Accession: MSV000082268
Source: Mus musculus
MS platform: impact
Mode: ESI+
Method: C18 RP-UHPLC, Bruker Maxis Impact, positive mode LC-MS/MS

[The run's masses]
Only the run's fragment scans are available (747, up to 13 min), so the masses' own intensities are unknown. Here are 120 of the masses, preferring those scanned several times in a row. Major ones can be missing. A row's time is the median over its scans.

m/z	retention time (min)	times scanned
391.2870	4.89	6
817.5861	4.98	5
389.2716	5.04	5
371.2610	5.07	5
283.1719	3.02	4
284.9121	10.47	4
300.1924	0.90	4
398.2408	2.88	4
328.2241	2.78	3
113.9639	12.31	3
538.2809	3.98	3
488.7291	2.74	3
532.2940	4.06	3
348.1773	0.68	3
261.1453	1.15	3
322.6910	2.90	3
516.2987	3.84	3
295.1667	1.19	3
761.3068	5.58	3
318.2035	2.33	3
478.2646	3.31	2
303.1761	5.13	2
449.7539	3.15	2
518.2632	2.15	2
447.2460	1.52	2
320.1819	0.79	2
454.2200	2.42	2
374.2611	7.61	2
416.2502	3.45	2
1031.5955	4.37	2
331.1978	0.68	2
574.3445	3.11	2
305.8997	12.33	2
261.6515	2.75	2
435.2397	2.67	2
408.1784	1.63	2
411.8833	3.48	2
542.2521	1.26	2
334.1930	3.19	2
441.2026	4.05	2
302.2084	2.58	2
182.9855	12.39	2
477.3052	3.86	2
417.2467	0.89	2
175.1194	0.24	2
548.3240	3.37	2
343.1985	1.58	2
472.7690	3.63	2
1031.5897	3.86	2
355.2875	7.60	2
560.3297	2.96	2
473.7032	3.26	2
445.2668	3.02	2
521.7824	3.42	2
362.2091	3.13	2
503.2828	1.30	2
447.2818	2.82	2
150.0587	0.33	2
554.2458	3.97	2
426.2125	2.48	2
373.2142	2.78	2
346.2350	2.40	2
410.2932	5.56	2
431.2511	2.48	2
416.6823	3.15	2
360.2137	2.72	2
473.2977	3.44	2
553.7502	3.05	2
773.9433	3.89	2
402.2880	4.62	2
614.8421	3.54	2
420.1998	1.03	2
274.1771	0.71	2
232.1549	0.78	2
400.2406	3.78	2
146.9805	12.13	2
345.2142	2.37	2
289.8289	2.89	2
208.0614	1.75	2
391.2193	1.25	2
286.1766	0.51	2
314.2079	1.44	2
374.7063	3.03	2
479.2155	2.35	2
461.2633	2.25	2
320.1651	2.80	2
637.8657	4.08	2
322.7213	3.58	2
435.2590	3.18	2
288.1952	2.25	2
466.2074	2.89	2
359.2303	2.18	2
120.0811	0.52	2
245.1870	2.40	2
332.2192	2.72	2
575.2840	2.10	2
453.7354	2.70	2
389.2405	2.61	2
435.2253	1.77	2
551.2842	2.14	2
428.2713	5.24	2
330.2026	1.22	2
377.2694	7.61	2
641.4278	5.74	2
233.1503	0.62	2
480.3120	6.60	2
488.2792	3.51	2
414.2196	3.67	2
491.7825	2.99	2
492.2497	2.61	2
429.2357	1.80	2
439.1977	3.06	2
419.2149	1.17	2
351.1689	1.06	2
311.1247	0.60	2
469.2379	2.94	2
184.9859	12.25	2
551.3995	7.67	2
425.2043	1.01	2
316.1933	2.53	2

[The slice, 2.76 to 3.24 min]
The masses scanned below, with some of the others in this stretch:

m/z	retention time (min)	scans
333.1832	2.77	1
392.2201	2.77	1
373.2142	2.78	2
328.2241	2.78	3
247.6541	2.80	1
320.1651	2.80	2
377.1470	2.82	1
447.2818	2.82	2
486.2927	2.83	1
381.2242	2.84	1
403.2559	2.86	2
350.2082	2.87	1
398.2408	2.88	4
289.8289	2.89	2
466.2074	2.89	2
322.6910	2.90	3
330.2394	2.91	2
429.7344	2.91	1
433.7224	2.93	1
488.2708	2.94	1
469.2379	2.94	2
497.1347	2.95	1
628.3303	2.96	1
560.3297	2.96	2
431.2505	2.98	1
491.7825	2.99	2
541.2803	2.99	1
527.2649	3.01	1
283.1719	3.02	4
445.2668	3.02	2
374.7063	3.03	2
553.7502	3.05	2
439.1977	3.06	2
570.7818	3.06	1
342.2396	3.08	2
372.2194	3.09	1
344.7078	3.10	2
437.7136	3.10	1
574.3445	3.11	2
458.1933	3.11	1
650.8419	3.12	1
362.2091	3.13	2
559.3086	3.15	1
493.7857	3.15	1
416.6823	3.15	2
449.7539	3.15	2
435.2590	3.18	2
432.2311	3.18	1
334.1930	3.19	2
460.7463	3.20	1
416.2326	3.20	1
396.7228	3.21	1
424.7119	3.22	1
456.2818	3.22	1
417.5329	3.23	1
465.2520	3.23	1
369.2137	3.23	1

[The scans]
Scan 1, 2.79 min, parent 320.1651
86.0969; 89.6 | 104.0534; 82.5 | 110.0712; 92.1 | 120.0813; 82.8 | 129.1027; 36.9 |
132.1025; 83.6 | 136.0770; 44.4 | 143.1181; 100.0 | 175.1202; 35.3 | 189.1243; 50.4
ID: Ion C13H26N3O4S+, likely [M+H]+ of C13H25N3O4S; structure open.
Assigned peaks:
- 86.0969 = C5H12N+
- 104.0534 = C4H10NS+
- 110.0712 = C5H8N3+
- 132.1025 = C6H14NO2+ (C7H12N2O2S lost)
- 143.1181 = C7H15N2O+ (C6H11NO3S lost)
- 189.1243 = C8H17N2O3+ (C5H9NOS lost)

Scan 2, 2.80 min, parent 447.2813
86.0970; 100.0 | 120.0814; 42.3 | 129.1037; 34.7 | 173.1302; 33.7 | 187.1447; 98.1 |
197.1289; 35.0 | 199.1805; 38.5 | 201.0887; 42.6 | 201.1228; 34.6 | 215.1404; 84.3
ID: Ion C20H39N4O7+, likely [M+H]+ of C20H38N4O7; structure open.
Assigned peaks:
- 86.0970 = C5H12N+
- 173.1302 = C8H17N2O2+
- 187.1447 = C9H19N2O2+
- 197.1289 = C10H17N2O2+
- 199.1805 = C11H23N2O+
- 201.0887 = C8H13N2O4+
- 215.1404 = C10H19N2O3+

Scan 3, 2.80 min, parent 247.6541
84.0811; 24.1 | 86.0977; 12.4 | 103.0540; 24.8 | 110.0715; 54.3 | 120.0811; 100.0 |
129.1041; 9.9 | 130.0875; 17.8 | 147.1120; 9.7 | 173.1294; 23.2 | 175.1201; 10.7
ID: Not annotated.

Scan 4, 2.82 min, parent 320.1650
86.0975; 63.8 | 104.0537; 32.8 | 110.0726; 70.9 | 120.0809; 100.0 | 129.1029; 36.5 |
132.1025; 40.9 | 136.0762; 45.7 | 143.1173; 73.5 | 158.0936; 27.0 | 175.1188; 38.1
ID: Ion C13H26N3O4S+, likely [M+H]+ of C13H25N3O4S; structure open.
Assigned peaks:
- 86.0975 = C5H12N+
- 104.0537 = C4H10NS+
- 110.0726 = C5H8N3+
- 132.1025 = C6H14NO2+ (C7H12N2O2S lost)
- 158.0936 = C6H12N3O2+ (C7H14O2S lost)

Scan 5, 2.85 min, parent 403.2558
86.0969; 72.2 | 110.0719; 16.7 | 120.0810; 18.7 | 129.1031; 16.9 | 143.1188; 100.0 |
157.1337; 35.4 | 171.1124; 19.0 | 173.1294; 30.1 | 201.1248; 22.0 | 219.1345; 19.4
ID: Ion C18H35N4O6+, likely [M+H]+ of C18H34N4O6; structure open.
Assigned peaks:
- 86.0969 = C5H12N+
- 110.0719 = C5H8N3+
- 143.1188 = C7H15N2O+
- 157.1337 = C8H17N2O+
- 173.1294 = C8H17N2O2+
- 201.1248 = C9H17N2O3+
- 219.1345 = C9H19N2O4+ (C9H16N2O2 lost)

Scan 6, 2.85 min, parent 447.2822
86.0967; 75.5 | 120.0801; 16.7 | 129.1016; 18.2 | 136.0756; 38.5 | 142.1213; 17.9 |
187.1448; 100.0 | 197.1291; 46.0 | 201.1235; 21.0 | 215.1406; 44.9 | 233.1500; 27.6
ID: Ion C20H39N4O7+, likely [M+H]+ of C20H38N4O7; structure open.
Assigned peaks:
- 86.0967 = C5H12N+
- 187.1448 = C9H19N2O2+
- 197.1291 = C10H17N2O2+
- 201.1235 = C9H17N2O3+
- 215.1406 = C10H19N2O3+
- 233.1500 = C10H21N2O4+

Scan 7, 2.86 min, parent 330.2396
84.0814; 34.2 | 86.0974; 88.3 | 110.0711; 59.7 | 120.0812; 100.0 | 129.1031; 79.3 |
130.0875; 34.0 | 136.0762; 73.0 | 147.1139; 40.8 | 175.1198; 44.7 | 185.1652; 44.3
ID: Ion C16H32N3O4+, likely [M+H]+ of C16H31N3O4; structure open.
Assigned peaks:
- 84.0814 = C5H10N+
- 86.0974 = C5H12N+
- 110.0711 = C5H8N3+
- 130.0875 = C6H12NO2+
- 185.1652 = C10H21N2O+ (C6H11NO3 lost)

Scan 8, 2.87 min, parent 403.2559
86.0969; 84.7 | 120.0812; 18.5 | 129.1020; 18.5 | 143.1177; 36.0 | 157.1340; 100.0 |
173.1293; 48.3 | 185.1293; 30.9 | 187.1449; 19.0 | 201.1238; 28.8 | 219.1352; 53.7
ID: Ion C18H35N4O6+, likely [M+H]+ of C18H34N4O6; structure open. Likely class: Polypeptides.
Chance of each structure for C18H34N4O6 [M+H]+:
- CC(C)CC(NC(=O)C(C)N)C(=O)NC(C(=O)NC(C(=O)O)C(C)C)C(C)O (in silico) (8%)
- CCC(C)C(NC(=O)C(C)N)C(=O)NC(C(=O)NC(C(=O)O)C(C)C)C(C)O (in silico) (4%)
- not listed (88%)
Assigned peaks:
- 86.0969 = C5H12N+
- 143.1177 = C7H15N2O+
- 157.1340 = C8H17N2O+
- 173.1293 = C8H17N2O2+
- 185.1293 = C9H17N2O2+
- 187.1449 = C9H19N2O2+
- 201.1238 = C9H17N2O3+
- 219.1352 = C9H19N2O4+ (C9H16N2O2 lost)

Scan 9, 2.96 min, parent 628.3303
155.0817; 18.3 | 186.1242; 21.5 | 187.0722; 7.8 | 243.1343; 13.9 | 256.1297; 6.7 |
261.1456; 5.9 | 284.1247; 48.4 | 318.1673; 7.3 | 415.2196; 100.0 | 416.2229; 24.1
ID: Ion C27H46N7O10+, likely [M+H]+ of C27H45N7O10; structure open.
Chance of each structure for C27H45N7O10 [M+H]+:
- CCC(C)C(NC(=O)C(CCC(=O)O)NC(=O)CNC(=O)C1CCCN1C(=O)C(NC(=O)C(N)CC(N)=O)C(C)C)C(=O)O (in silico) (8%)
- CC(C)CC(NC(=O)C(CCC(=O)O)NC(=O)CNC(=O)C1CCCN1C(=O)C(NC(=O)C(N)CC(N)=O)C(C)C)C(=O)O (in silico) (3%)
- not listed (89%)
Assigned peaks:
- 155.0817 = C7H11N2O2+
- 186.1242 = C8H16N3O2+
- 187.0722 = C7H11N2O4+

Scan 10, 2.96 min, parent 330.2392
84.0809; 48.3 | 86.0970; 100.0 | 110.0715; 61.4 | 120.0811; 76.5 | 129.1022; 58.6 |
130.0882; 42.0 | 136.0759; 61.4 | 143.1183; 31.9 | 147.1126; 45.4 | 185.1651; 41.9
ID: Ion C16H32N3O4+, likely [M+H]+ of C16H31N3O4; structure open.
Assigned peaks:
- 84.0809 = C5H10N+
- 86.0970 = C5H12N+
- 110.0715 = C5H8N3+
- 130.0882 = C6H12NO2+
- 143.1183 = C7H15N2O+ (C9H17NO3 lost)
- 185.1651 = C10H21N2O+ (C6H11NO3 lost)

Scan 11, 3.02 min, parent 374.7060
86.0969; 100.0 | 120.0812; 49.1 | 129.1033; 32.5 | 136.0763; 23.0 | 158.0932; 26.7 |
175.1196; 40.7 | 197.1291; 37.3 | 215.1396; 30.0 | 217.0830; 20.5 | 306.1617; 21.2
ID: Small ions: 86.0969 C5H12N+. Commonly read as 86.0969 (leucine or isoleucine immonium), though other structures fit.

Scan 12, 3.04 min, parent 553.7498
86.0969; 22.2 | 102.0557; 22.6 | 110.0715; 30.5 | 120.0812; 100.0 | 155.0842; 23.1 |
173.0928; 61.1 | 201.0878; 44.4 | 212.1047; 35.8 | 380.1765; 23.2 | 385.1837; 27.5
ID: Small ions: 102.0557 C4H8NO2+, 86.0969 C5H12N+. Commonly read as 86.0969 (leucine or isoleucine immonium), though other structures fit.

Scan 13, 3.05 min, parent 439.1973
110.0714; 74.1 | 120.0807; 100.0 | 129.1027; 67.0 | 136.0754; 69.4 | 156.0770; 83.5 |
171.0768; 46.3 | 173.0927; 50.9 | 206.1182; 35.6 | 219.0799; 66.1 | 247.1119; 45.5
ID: Unassigned.

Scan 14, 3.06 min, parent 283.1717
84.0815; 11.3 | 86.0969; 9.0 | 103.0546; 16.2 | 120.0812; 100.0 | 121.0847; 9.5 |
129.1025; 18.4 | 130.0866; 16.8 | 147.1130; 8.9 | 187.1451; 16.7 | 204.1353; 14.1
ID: Small ions: 103.0546 C8H7+.

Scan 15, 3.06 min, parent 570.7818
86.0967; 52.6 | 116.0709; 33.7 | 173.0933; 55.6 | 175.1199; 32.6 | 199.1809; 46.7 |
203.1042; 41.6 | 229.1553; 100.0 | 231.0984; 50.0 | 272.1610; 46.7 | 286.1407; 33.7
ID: Small ions: 116.0709 C5H10NO2+, 86.0967 C5H12N+. Commonly read as 86.0967 (leucine or isoleucine immonium), though other structures fit.

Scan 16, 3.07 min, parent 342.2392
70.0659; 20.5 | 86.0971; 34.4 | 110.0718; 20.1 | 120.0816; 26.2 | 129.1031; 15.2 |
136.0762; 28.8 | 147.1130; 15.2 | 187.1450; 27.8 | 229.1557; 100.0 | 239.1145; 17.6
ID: Ion C17H32N3O4+, likely [M+H]+ of C17H31N3O4; structure open.
Assigned peaks:
- 70.0659 = C4H8N+
- 86.0971 = C5H12N+
- 110.0718 = C5H8N3+
- 187.1450 = C9H19N2O2+ (C8H13NO2 lost)
- 229.1557 = C11H21N2O3+ (C6H11NO lost)

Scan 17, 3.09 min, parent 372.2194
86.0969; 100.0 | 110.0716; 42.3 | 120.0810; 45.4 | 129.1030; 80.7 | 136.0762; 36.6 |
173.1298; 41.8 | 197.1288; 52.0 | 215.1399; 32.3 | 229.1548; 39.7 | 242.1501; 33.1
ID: Small ions: 86.0969 C5H12N+. Commonly read as 86.0969 (leucine or isoleucine immonium), though other structures fit.

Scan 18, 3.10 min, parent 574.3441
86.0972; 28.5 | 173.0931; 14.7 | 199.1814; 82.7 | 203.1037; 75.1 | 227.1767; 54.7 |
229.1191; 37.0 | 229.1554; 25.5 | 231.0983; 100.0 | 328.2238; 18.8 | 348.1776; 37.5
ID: Ion C26H48N5O9+, likely [M+H]+ of C26H47N5O9; structure open.
Assigned peaks:
- 86.0972 = C5H12N+
- 173.0931 = C7H13N2O3+
- 199.1814 = C11H23N2O+
- 203.1037 = C8H15N2O4+
- 227.1767 = C12H23N2O2+
- 229.1191 = C10H17N2O4+
- 229.1554 = C11H21N2O3+
- 231.0983 = C9H15N2O5+

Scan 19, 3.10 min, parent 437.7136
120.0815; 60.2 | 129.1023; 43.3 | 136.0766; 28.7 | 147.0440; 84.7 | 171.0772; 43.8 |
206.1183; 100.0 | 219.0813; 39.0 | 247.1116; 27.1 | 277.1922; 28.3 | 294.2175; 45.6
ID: Not annotated.

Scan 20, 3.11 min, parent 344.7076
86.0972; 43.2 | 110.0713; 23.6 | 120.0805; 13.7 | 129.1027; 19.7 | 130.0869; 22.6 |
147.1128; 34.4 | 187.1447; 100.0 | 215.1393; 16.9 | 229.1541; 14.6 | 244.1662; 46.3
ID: Small ions: 86.0972 C5H12N+. Commonly read as 86.0972 (leucine or isoleucine immonium), though other structures fit.

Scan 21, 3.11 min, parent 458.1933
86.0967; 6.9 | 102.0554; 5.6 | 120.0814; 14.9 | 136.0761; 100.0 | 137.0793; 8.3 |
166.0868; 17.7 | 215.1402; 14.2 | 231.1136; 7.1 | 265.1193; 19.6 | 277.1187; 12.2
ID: Tentatively Tyr-Glu-Phe, NC(Cc1ccc(O)cc1)C(=O)NC(CCC(=O)O)C(=O)NC(Cc1ccccc1)C(=O)O or a related isomer (C23H27N3O7, [M+H]+).
Assigned peaks:
- 86.0967 = C5H12N+
- 102.0554 = C4H8NO2+
- 166.0868 = C9H12NO2+
- 215.1402 = C10H19N2O3+
- 231.1136 = C13H15N2O2+
- 265.1193 = C13H17N2O4+ (C10H11NO3 lost)
- 277.1187 = C14H17N2O4+ (C9H11NO3 lost)

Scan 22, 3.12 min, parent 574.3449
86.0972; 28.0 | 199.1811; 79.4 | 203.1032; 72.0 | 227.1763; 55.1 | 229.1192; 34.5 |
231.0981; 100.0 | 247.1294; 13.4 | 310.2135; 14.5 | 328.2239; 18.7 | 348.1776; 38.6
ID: Ion C26H48N5O9+, likely [M+H]+ of C26H47N5O9; structure open.
Assigned peaks:
- 86.0972 = C5H12N+
- 199.1811 = C11H23N2O+
- 203.1032 = C8H15N2O4+
- 227.1763 = C12H23N2O2+
- 229.1192 = C10H17N2O4+
- 231.0981 = C9H15N2O5+
- 247.1294 = C10H19N2O5+
- 310.2135 = C16H28N3O3+

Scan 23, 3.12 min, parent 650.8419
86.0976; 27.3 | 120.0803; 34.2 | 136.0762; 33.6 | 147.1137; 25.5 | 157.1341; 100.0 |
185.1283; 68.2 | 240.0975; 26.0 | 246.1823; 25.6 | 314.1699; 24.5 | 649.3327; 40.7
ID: Small ions: 86.0976 C5H12N+. Commonly read as 86.0976 (leucine or isoleucine immonium), though other structures fit.

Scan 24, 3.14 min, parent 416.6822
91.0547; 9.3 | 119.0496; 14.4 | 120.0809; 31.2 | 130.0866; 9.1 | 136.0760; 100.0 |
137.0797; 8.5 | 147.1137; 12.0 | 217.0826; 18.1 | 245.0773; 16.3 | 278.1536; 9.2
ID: Small ions: 91.0547 C7H7+.

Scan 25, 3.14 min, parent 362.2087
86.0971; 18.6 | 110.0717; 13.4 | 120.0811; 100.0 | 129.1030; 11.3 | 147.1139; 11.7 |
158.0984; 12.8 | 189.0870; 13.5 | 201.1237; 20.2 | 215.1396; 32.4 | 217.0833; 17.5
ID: Formula candidates: C19H28N3O4+, score 0.09. Small ions: 158.0984 C11H12N+, 86.0971 C5H12N+. Commonly read as 86.0971 (leucine or isoleucine immonium), though other structures fit.

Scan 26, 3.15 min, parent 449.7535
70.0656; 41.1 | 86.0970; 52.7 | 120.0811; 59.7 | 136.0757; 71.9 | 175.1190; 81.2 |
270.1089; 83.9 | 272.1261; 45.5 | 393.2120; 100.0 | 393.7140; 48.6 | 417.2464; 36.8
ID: Small ions: 86.0970 C5H12N+, 70.0656 C4H8N+. Commonly read as 86.0970 (leucine or isoleucine immonium), 70.0656 (proline immonium), though other structures fit.

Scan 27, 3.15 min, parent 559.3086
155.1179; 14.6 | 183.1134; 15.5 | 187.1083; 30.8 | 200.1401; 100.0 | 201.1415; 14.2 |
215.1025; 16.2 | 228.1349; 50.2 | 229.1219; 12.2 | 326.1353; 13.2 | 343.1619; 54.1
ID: Ion C24H43N6O9+, likely [M+H]+ of C24H42N6O9; structure open.
Chance of each structure for C24H42N6O9 [M+H]+:
- CC(C)CC(NC(=O)C(N)CC(N)=O)C(=O)NC(CC(=O)O)C(=O)NC(C(=O)NC(C(=O)O)C(C)C)C(C)C (in silico) (15%)
- not listed (85%)
Assigned peaks:
- 183.1134 = C9H15N2O2+
- 187.1083 = C8H15N2O3+
- 200.1401 = C9H18N3O2+
- 228.1349 = C10H18N3O3+
- 229.1219 = C11H13N6+

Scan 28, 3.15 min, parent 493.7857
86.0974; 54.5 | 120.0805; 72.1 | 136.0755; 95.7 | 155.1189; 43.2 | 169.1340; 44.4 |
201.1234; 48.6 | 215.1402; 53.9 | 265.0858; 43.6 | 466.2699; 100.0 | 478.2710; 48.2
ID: Small ions: 86.0974 C5H12N+. Commonly read as 86.0974 (leucine or isoleucine immonium), though other structures fit.

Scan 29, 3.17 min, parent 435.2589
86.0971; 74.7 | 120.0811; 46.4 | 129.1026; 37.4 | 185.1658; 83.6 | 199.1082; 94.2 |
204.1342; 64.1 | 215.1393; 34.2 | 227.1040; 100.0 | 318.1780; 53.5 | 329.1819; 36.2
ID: Small ions: 86.0971 C5H12N+. Commonly read as 86.0971 (leucine or isoleucine immonium), though other structures fit.

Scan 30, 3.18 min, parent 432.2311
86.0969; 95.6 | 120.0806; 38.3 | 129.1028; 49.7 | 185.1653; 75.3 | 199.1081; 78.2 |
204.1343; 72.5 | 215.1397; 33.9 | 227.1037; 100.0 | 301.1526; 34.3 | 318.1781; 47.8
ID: Small ions: 86.0969 C5H12N+. Commonly read as 86.0969 (leucine or isoleucine immonium), though other structures fit.

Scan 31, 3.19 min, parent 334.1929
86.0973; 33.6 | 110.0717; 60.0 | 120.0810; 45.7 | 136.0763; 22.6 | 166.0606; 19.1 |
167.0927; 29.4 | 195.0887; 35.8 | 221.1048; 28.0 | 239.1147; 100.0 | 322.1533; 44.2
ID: Small ions: 86.0973 C5H12N+. Commonly read as 86.0973 (leucine or isoleucine immonium), though other structures fit.

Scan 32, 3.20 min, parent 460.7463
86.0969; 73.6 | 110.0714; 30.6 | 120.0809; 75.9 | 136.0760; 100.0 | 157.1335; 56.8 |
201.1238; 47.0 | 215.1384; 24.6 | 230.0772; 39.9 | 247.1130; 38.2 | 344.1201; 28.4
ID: Small ions: 86.0969 C5H12N+. Commonly read as 86.0969 (leucine or isoleucine immonium), though other structures fit.

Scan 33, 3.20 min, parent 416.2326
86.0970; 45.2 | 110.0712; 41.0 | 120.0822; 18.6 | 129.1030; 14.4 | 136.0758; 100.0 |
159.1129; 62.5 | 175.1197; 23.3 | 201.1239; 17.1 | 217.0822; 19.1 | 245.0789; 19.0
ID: Small ions: 86.0970 C5H12N+.

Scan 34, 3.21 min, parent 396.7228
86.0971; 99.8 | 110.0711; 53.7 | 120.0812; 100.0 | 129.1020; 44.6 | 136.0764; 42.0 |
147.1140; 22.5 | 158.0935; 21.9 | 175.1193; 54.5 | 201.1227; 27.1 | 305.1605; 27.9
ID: Small ions: 86.0971 C5H12N+.

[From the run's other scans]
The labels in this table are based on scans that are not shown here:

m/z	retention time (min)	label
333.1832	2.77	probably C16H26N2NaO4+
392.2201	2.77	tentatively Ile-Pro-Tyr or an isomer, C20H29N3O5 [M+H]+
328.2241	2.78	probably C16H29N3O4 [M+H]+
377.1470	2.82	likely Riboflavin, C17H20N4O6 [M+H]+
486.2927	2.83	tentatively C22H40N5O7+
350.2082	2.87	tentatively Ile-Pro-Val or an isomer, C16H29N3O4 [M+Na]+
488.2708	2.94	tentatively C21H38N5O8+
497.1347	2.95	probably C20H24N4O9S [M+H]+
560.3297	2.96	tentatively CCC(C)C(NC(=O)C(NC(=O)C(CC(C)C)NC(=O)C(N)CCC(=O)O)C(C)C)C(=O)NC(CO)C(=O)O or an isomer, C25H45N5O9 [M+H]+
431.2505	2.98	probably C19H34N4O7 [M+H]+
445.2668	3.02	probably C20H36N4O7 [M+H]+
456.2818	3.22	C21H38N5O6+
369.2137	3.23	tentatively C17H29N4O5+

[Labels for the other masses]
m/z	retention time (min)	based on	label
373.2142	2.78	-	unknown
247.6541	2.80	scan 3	unknown
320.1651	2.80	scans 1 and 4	probably C13H25N3O4S [M+H]+
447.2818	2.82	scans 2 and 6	probably C20H38N4O7 [M+H]+
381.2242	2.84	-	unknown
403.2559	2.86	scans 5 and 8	probably C18H34N4O6 [M+H]+
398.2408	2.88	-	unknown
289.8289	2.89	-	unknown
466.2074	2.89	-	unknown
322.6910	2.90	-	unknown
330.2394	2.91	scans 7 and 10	probably C16H31N3O4 [M+H]+
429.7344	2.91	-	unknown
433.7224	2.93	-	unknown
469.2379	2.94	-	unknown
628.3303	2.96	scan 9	probably C27H45N7O10 [M+H]+
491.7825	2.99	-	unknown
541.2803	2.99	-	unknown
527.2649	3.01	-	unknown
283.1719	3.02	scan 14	unknown
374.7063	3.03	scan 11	unknown
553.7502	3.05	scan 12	unknown
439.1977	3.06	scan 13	unknown
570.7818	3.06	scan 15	unknown
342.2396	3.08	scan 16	probably C17H31N3O4 [M+H]+
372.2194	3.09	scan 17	unknown
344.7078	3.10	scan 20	unknown
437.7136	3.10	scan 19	unknown
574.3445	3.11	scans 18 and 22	probably C26H47N5O9 [M+H]+
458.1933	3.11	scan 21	tentatively Tyr-Glu-Phe or an isomer, C23H27N3O7 [M+H]+
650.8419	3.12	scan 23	unknown
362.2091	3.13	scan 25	unknown
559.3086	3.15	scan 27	probably C24H42N6O9 [M+H]+
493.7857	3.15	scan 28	unknown
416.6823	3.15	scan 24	unknown
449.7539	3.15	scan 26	unknown
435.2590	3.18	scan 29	unknown
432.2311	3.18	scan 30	unknown
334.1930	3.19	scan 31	unknown
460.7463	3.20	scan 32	unknown
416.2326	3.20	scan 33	unknown
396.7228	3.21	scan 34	unknown
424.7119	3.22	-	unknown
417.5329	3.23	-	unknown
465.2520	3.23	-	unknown